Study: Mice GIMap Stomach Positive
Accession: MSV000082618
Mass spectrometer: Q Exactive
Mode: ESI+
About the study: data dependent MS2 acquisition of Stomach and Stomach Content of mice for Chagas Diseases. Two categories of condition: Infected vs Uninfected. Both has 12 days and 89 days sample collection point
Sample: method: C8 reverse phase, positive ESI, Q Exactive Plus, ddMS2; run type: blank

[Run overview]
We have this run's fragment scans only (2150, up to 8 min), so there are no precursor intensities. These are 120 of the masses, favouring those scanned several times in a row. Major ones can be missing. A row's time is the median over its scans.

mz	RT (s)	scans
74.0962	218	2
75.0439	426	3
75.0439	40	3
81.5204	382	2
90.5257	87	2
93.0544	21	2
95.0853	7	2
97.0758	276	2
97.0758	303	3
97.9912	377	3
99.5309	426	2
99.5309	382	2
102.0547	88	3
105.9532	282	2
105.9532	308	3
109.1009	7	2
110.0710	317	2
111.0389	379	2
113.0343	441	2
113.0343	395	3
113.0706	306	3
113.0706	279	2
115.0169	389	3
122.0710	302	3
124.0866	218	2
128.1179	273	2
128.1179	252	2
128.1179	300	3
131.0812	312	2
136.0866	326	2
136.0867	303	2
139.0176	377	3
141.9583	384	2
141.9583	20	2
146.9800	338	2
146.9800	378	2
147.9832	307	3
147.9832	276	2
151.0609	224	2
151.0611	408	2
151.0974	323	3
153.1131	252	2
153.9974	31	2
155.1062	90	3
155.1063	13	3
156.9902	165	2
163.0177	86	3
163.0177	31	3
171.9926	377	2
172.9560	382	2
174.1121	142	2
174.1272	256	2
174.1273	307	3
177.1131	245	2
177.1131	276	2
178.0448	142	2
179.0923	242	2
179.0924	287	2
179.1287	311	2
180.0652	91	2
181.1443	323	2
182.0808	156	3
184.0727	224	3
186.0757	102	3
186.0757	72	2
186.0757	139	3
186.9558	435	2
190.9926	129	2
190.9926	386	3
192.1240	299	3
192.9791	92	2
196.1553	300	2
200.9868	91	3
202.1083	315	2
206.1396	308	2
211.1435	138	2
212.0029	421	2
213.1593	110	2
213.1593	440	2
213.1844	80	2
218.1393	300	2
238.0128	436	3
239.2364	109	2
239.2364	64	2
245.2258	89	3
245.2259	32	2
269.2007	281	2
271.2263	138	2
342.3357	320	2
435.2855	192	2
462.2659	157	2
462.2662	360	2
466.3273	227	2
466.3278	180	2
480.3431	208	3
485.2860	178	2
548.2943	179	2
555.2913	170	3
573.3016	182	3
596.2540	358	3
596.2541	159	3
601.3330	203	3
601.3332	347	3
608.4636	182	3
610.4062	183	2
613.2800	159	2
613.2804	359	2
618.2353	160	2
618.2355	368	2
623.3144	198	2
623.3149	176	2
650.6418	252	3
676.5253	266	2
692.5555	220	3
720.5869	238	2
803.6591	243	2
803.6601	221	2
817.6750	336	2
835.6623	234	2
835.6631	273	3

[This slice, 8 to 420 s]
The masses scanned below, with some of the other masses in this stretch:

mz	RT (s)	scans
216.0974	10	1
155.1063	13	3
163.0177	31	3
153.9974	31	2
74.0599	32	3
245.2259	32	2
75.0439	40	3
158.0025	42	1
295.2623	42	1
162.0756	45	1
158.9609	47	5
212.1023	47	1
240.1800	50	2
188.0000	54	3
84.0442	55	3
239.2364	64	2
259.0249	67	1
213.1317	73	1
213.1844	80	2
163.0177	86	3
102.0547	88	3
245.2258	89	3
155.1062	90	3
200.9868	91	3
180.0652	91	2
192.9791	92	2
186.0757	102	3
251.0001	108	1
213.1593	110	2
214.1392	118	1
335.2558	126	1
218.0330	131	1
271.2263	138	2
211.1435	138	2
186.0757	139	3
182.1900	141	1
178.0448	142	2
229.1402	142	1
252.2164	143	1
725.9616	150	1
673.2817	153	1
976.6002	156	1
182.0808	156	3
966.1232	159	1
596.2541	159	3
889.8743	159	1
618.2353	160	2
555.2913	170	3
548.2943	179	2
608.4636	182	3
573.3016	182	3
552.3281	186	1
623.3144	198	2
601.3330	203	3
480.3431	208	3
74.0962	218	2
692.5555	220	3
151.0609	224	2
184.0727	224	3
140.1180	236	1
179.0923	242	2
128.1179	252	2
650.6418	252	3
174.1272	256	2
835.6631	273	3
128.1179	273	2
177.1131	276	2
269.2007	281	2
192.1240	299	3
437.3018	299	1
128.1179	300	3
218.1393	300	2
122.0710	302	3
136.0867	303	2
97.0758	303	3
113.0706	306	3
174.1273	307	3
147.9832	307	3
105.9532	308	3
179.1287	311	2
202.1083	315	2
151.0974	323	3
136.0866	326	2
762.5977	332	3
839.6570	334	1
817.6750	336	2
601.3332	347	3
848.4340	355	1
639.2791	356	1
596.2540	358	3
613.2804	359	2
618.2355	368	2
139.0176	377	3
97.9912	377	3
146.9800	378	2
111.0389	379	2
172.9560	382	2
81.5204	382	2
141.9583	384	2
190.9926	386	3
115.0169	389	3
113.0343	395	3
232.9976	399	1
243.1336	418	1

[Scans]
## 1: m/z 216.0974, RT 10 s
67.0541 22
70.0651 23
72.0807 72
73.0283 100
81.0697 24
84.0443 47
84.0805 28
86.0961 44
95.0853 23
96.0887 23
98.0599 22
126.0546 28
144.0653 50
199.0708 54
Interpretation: Likely formula C8H13N3O4 ([M+H]+, ion C8H14N3O4+). Confidence 0.78.
Peak formulas, by exact mass:
199.0708 = C8H11N2O4+ (loss of NH3)
144.0653 = C6H10NO3+ (loss of C2H4N2O)
126.0546 = C6H8NO2+ (loss of C2H6N2O2)
98.0599 = C5H8NO+
95.0853 = C7H11+
86.0961 = C5H12N+
84.0805 = C5H10N+
84.0443 = C4H6NO+
81.0697 = C6H9+
73.0283 = C3H5O2+
72.0807 = C4H10N+
70.0651 = C4H8N+
67.0541 = C5H7+

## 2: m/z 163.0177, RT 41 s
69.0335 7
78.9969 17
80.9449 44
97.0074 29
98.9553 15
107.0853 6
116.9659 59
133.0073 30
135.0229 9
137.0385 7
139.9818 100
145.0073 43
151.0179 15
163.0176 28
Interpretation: Losses from the precursor: H2O to 145.0073, CH2O to 133.0073. Fragments with one fitting formula: 69.0335 C4H5O+.

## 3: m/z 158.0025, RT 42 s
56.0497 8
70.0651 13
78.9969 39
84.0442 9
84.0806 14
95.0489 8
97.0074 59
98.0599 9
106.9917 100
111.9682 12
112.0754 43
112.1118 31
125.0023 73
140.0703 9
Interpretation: No annotation.

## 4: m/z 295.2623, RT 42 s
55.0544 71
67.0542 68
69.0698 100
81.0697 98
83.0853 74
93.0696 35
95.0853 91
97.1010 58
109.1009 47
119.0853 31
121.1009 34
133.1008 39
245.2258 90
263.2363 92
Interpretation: Tentatively the lipid FA 18:1;O methyl ester (C19H36O3, [M+H-H2O]+). Confidence 0.66.
Peak formulas, by exact mass:
263.2363 = C18H31O+ (loss of CH4O)
245.2258 = C18H29+
133.1008 = C10H13+
121.1009 = C9H13+
119.0853 = C9H11+
109.1009 = C8H13+
97.1010 = C7H13+
95.0853 = C7H11+
93.0696 = C7H9+
83.0853 = C6H11+
81.0697 = C6H9+
69.0698 = C5H9+
67.0542 = C5H7+
55.0544 = C4H7+

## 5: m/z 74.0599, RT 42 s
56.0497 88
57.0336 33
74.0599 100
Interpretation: [M+H]+ of C3H7NO; best candidate, uncertain: Aminoacetone, CC(=O)CN. Confidence 0.52.
Peak formulas, by exact mass:
74.0599 = C3H8NO+ (precursor)
57.0336 = C3H5O+ (loss of NH3)
56.0497 = C3H6N+ (loss of H2O)
Candidates for C3H7NO [M+H]+, with the chance of each:
Aminoacetone, CC(=O)CN: 0.52
other: 0.48

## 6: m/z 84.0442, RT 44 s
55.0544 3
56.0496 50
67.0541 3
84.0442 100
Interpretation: Likely formula C4H5NO ([M+H]+, ion C4H6NO+). Confidence 0.80.
Peak formulas, by exact mass:
84.0442 = C4H6NO+ (precursor)
56.0496 = C3H6N+ (loss of CO)

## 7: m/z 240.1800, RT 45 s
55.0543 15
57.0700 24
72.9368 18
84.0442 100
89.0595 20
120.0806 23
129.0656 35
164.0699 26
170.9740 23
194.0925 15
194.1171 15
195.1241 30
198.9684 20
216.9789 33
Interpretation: Fragments with one fitting formula: 57.0700 C4H9+, 55.0543 C4H7+.

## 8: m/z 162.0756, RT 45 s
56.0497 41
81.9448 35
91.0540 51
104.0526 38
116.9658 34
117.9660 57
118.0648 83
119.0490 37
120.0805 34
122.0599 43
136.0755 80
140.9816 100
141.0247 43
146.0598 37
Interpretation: Composition C6H12NO4+; not identified further. A better scan would help confirm this. Some main peaks are unassigned, so the spectrum may be mixed.

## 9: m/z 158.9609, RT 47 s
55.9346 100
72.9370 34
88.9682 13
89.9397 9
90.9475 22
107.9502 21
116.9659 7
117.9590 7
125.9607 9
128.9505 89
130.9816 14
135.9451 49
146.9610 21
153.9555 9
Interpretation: Likely inorganic or metal-containing ion. Confidence 0.80.

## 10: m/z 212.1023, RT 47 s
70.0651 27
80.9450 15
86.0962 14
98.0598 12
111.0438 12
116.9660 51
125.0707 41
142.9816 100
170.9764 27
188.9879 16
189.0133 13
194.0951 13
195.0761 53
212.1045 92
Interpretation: Losses from the precursor: NH3 to 195.0761. Fragments with one fitting formula: 125.0707 C6H9N2O+, 111.0438 C6H7O2+, 98.0598 C5H8NO+, 86.0962 C5H12N+, 70.0651 C4H8N+. Possible markers: 70.0651 (proline immonium).

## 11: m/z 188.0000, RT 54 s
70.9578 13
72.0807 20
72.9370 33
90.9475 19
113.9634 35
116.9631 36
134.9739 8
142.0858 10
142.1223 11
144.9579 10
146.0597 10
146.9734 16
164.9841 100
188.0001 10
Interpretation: Likely inorganic or metal-containing ion. Confidence 0.80.

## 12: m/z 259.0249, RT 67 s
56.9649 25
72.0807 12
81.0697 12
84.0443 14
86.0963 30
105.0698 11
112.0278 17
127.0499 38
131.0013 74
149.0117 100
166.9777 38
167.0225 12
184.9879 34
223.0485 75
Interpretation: Likely metal adduct ion. Confidence 0.63.

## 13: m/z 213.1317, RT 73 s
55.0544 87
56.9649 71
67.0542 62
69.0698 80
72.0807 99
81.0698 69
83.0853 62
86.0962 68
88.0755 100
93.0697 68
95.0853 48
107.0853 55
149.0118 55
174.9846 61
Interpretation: Fragments with one fitting formula: 107.0853 C8H11+, 95.0853 C7H11+, 93.0697 C7H9+, 88.0755 C4H10NO+, 86.0962 C5H12N+, 83.0853 C6H11+, 81.0698 C6H9+, 72.0807 C4H10N+, 69.0698 C5H9+, 67.0542 C5H7+, 55.0544 C4H7+. Possible markers: 86.0962 (leucine or isoleucine immonium).

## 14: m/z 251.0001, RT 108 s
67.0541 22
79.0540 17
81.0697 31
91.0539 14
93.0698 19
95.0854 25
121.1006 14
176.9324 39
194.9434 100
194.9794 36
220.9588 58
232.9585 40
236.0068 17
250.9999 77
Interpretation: Unknown.

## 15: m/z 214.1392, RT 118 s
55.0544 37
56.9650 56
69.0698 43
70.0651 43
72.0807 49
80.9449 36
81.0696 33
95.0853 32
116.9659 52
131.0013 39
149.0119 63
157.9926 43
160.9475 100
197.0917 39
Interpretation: Fragments with one fitting formula: 72.0807 C4H10N+, 70.0651 C4H8N+, 69.0698 C5H9+, 55.0544 C4H7+. Possible markers: 70.0651 (proline immonium).

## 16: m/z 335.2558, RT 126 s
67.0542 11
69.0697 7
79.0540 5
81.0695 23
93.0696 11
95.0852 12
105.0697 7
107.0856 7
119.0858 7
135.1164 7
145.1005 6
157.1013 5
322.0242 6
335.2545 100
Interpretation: Ion formula probably C19H36NaO3+. This ion alone may not settle the call. Confidence 0.73.
Peak formulas, by exact mass:
335.2545 = C19H36NaO3+ (precursor)
145.1005 = C11H13+
135.1164 = C10H15+
119.0858 = C9H11+
107.0856 = C8H11+
105.0697 = C8H9+
95.0852 = C7H11+
93.0696 = C7H9+
81.0695 = C6H9+
79.0540 = C6H7+
69.0697 = C5H9+
67.0542 = C5H7+

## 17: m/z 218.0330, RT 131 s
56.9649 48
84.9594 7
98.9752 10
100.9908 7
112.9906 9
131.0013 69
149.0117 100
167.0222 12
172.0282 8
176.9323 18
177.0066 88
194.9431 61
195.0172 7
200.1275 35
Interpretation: Not annotated.

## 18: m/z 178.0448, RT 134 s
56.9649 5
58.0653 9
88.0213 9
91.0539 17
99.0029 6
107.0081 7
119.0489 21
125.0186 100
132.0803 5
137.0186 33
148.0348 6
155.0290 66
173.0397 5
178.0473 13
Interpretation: Fragments with one fitting formula: 91.0539 C7H7+. Possible markers: 91.0539 (benzyl or tropylium).

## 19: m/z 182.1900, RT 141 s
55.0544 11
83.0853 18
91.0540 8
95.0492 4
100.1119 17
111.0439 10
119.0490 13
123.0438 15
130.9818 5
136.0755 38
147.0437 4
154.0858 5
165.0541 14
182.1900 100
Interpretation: C12H23N, seen as [M+H]+; assigned to Dicyclohexylamine, C1CCC(NC2CCCCC2)CC1.

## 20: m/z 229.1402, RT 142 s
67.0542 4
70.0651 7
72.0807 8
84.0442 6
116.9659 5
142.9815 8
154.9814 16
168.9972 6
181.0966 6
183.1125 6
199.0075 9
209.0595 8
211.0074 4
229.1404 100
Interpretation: Not annotated.

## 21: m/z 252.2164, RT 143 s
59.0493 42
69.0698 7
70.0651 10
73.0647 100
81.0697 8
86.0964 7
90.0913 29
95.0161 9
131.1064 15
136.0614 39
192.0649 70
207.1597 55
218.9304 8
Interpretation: Ion formula probably C12H30NO4+. A better scan would help confirm this. Confidence 0.76.
Peak formulas, by exact mass:
131.1064 = C7H15O2+
81.0697 = C6H9+
73.0647 = C4H9O+
69.0698 = C5H9+
59.0493 = C3H7O+

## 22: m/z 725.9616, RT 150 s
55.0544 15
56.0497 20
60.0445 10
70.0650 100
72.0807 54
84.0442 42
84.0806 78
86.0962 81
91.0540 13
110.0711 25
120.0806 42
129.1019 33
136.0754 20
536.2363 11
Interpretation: Fragments with one fitting formula: 136.0754 C8H10NO+, 129.1019 C6H13N2O+, 120.0806 C8H10N+, 110.0711 C5H8N3+, 91.0540 C7H7+, 86.0962 C5H12N+, 84.0806 C5H10N+, 84.0442 C4H6NO+, 72.0807 C4H10N+, 70.0650 C4H8N+, 60.0445 C2H6NO+, 56.0497 C3H6N+, 55.0544 C4H7+. Possible markers: 136.0754 (tyrosine immonium), 120.0806 (phenylalanine immonium), 110.0711 (histidine immonium).

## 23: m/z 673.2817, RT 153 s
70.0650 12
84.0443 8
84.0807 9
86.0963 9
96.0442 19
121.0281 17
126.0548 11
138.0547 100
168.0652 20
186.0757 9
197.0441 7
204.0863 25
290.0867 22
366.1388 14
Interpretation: Fragments with one fitting formula: 168.0652 C8H10NO3+, 138.0547 C7H8NO2+, 126.0548 C6H8NO2+, 96.0442 C5H6NO+, 86.0963 C5H12N+, 84.0807 C5H10N+, 84.0443 C4H6NO+, 70.0650 C4H8N+.

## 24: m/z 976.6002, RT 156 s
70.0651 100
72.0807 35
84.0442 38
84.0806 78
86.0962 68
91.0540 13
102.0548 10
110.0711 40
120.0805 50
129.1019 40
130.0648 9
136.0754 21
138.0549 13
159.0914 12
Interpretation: Fragments with one fitting formula: 159.0914 C10H11N2+, 138.0549 C7H8NO2+, 136.0754 C8H10NO+, 130.0648 C9H8N+, 129.1019 C6H13N2O+, 120.0805 C8H10N+, 110.0711 C5H8N3+, 102.0548 C4H8NO2+, 91.0540 C7H7+, 86.0962 C5H12N+, 84.0806 C5H10N+, 84.0442 C4H6NO+, 72.0807 C4H10N+, 70.0651 C4H8N+. Possible markers: 136.0754 (tyrosine immonium), 120.0805 (phenylalanine immonium), 110.0711 (histidine immonium).

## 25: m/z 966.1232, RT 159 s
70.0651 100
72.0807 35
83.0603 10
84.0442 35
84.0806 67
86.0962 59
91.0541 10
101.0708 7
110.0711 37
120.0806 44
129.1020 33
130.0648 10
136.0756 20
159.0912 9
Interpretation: Fragments with one fitting formula: 159.0912 C10H11N2+, 136.0756 C8H10NO+, 130.0648 C9H8N+, 129.1020 C6H13N2O+, 120.0806 C8H10N+, 110.0711 C5H8N3+, 101.0708 C4H9N2O+, 91.0541 C7H7+, 86.0962 C5H12N+, 84.0806 C5H10N+, 84.0442 C4H6NO+, 83.0603 C4H7N2+, 72.0807 C4H10N+, 70.0651 C4H8N+. Possible markers: 136.0756 (tyrosine immonium), 120.0806 (phenylalanine immonium), 110.0711 (histidine immonium).

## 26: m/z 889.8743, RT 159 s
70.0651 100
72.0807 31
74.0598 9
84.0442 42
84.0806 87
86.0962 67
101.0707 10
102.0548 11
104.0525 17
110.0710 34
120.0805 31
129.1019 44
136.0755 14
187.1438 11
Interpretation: Fragments with one fitting formula: 136.0755 C8H10NO+, 129.1019 C6H13N2O+, 120.0805 C8H10N+, 110.0710 C5H8N3+, 102.0548 C4H8NO2+, 101.0707 C4H9N2O+, 86.0962 C5H12N+, 84.0806 C5H10N+, 84.0442 C4H6NO+, 74.0598 C3H8NO+, 72.0807 C4H10N+, 70.0651 C4H8N+. Possible markers: 120.0805 (phenylalanine immonium), 110.0710 (histidine immonium), 86.0962 (leucine or isoleucine immonium).

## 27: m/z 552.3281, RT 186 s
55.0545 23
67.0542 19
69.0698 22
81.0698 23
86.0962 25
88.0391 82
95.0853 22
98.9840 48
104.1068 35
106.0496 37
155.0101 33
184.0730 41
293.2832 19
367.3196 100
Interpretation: Tentatively the lipid LPS 20:1 (C26H50NO9P, [M+H]+). Confidence 0.58.
Peak formulas, by exact mass:
367.3196 = C23H43O3+
293.2832 = C20H37O+
184.0730 = C5H15NO4P+
155.0101 = C3H8O5P+
106.0496 = C3H8NO3+
104.1068 = C5H14NO+
98.9840 = H4O4P+
95.0853 = C7H11+
88.0391 = C3H6NO2+
86.0962 = C5H12N+
81.0698 = C6H9+
69.0698 = C5H9+
67.0542 = C5H7+
55.0545 = C4H7+

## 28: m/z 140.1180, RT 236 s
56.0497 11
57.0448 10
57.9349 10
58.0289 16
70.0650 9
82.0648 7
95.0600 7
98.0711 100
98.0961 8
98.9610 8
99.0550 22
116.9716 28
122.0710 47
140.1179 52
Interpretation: Composition C7H14N3+; not identified further.

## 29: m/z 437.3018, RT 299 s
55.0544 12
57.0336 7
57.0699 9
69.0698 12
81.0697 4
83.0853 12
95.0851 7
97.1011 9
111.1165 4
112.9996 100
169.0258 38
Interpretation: Likely formula C22H45O6P ([M+H]+, ion C22H46O6P+). Confidence 0.82. Class: Glycerophospholipids.
Peak formulas, by exact mass:
169.0258 = C4H10O5P+
112.9996 = CH6O4P+
97.1011 = C7H13+
95.0851 = C7H11+
83.0853 = C6H11+
69.0698 = C5H9+
57.0699 = C4H9+
57.0336 = C3H5O+
55.0544 = C4H7+
Candidates for C22H45O6P [M+H]+, with the chance of each:
CCCCCCCCC=CCCCCCCCCOCC(O)COP(=O)(O)OC (in silico): 0.18
other: 0.82

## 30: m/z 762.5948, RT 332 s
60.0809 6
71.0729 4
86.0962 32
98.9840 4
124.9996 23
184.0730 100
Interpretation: Fragments with one fitting formula: 86.0962 C5H12N+, 60.0809 C3H10N+.

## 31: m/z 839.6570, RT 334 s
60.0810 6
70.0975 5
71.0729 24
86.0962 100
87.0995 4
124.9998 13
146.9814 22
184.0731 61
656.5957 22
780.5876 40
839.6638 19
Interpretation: Fragments with one fitting formula: 86.0962 C5H12N+, 60.0810 C3H10N+.

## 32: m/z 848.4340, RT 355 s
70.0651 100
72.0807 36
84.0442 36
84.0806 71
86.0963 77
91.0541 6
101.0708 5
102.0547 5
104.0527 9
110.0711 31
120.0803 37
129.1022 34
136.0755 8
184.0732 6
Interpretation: Fragments with one fitting formula: 136.0755 C8H10NO+, 129.1022 C6H13N2O+, 120.0803 C8H10N+, 110.0711 C5H8N3+, 102.0547 C4H8NO2+, 101.0708 C4H9N2O+, 91.0541 C7H7+, 86.0963 C5H12N+, 84.0806 C5H10N+, 84.0442 C4H6NO+, 72.0807 C4H10N+, 70.0651 C4H8N+. Possible markers: 120.0803 (phenylalanine immonium), 110.0711 (histidine immonium), 84.0806 (lysine or pipecolate immonium).

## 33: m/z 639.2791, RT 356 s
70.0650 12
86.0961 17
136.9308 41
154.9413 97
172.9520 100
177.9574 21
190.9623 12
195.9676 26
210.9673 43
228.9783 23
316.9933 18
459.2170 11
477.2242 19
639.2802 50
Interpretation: Losses from the precursor: C6H12O6 to 459.2170. Fragments with one fitting formula: 86.0961 C5H12N+, 70.0650 C4H8N+. Possible markers: 86.0961 (leucine or isoleucine immonium).

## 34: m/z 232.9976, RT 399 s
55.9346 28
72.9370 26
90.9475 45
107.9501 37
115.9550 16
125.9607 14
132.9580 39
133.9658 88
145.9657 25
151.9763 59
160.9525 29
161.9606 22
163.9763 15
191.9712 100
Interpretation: Likely inorganic or metal-containing ion. Confidence 0.80.

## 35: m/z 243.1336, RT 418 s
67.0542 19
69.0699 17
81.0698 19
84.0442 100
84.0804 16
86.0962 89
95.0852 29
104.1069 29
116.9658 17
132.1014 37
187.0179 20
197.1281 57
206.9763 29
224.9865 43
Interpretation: Likely formula C11H18N2O4 ([M+H]+, ion C11H19N2O4+). Confidence 0.82.
Peak formulas, by exact mass:
197.1281 = C10H17N2O2+ (loss of CH2O2)
132.1014 = C6H14NO2+
104.1069 = C5H14NO+
95.0852 = C7H11+
86.0962 = C5H12N+
84.0804 = C5H10N+
84.0442 = C4H6NO+
81.0698 = C6H9+
69.0699 = C5H9+
67.0542 = C5H7+
Candidates for C11H18N2O4 [M+H]+, with the chance of each:
Pyroglutamylleucine, CC(C)CC(NC(=O)C1CCC(=O)N1)C(=O)O: 0.07
CC(C)CC1NC(=O)C(CCC(=O)O)NC1=O: 0.04
other: 0.89

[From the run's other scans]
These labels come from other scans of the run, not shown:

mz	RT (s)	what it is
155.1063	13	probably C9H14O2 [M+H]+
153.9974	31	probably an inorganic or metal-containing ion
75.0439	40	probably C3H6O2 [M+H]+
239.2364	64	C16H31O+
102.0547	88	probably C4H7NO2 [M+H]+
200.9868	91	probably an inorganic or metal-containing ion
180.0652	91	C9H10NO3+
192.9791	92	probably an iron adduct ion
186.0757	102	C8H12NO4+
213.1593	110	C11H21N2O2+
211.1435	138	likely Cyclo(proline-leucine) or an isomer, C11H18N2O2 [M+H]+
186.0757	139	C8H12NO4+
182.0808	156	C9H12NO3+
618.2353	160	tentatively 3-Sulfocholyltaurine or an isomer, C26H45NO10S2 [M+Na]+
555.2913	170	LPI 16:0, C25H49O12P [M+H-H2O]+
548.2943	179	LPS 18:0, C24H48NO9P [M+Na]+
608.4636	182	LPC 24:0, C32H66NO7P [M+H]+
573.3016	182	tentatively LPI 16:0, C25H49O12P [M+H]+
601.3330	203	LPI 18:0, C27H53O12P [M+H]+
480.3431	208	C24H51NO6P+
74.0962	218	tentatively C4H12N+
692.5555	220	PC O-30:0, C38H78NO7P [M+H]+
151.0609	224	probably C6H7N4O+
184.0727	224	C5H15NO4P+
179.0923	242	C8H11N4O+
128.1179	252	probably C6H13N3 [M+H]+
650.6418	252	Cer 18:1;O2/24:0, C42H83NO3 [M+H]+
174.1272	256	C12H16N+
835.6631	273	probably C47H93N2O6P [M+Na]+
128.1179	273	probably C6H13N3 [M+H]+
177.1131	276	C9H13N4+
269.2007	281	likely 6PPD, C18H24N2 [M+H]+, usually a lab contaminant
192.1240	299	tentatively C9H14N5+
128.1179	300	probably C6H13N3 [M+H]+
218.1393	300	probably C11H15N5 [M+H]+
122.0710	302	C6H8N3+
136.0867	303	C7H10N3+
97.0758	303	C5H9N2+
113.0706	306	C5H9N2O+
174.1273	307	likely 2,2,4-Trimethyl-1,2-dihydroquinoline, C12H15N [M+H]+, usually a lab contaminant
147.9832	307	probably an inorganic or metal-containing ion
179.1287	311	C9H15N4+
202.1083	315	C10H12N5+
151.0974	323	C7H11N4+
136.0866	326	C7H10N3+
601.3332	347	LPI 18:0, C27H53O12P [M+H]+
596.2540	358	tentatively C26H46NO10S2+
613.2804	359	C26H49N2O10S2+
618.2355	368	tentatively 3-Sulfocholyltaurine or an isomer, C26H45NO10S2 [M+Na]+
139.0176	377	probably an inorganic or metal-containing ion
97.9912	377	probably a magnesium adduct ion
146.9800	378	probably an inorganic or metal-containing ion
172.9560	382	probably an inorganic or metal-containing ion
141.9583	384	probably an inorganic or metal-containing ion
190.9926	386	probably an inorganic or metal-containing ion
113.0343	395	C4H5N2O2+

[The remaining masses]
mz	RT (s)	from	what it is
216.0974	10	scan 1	probably C8H13N3O4 [M+H]+
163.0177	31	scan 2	unknown
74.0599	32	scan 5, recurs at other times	tentatively Aminoacetone, C3H7NO [M+H]+ (perhaps background, or a peak's tail)
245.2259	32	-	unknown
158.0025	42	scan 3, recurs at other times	unknown (perhaps background, or a peak's tail)
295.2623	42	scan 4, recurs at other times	tentatively FA 18:1;O methyl ester, C19H36O3 [M+H-H2O]+ (perhaps background, or a peak's tail)
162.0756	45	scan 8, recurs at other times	probably C6H12NO4+ (the spectrum may be mixed) (perhaps background, or a peak's tail)
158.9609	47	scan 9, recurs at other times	probably an inorganic or metal-containing ion (perhaps background, or a peak's tail)
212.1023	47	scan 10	unknown
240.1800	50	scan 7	unknown
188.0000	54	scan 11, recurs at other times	probably an inorganic or metal-containing ion (perhaps background, or a peak's tail)
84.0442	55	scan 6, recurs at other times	probably C4H5NO [M+H]+ (perhaps background, or a peak's tail)
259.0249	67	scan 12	probably a metal adduct ion
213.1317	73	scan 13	unknown
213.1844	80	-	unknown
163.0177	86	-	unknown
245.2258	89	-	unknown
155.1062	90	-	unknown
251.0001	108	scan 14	unknown
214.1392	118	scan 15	unknown
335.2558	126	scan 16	tentatively C19H36NaO3+
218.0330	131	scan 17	unknown
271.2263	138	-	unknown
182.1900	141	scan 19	likely Dicyclohexylamine, C12H23N [M+H]+, usually a lab contaminant
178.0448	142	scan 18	unknown
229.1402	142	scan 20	unknown
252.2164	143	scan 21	tentatively C12H30NO4+
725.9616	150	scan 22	unknown
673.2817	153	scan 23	unknown
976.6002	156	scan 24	unknown
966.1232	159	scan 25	unknown
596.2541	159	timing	probably [M+H]+ of the molecule that gives 618.2353 (tentatively 3-Sulfocholyltaurine or an isomer)
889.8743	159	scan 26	unknown
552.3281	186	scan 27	tentatively LPS 20:1, C26H50NO9P [M+H]+
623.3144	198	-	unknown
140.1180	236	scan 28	probably C7H14N3+
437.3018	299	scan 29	probably C22H45O6P [M+H]+
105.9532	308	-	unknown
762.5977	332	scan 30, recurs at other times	unknown (perhaps background, or a peak's tail)
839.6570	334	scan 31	unknown
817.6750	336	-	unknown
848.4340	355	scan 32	unknown
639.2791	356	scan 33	unknown
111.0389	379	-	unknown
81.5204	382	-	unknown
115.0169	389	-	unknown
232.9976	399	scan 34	probably an inorganic or metal-containing ion
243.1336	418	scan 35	probably C11H18N2O4 [M+H]+

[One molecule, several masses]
- At 160 s, 2 masses probably come from one molecule, tentatively 3-Sulfocholyltaurine or an isomer (C26H45NO10S2): 618.2353 [M+Na]+ and 596.2541 [M+H]+.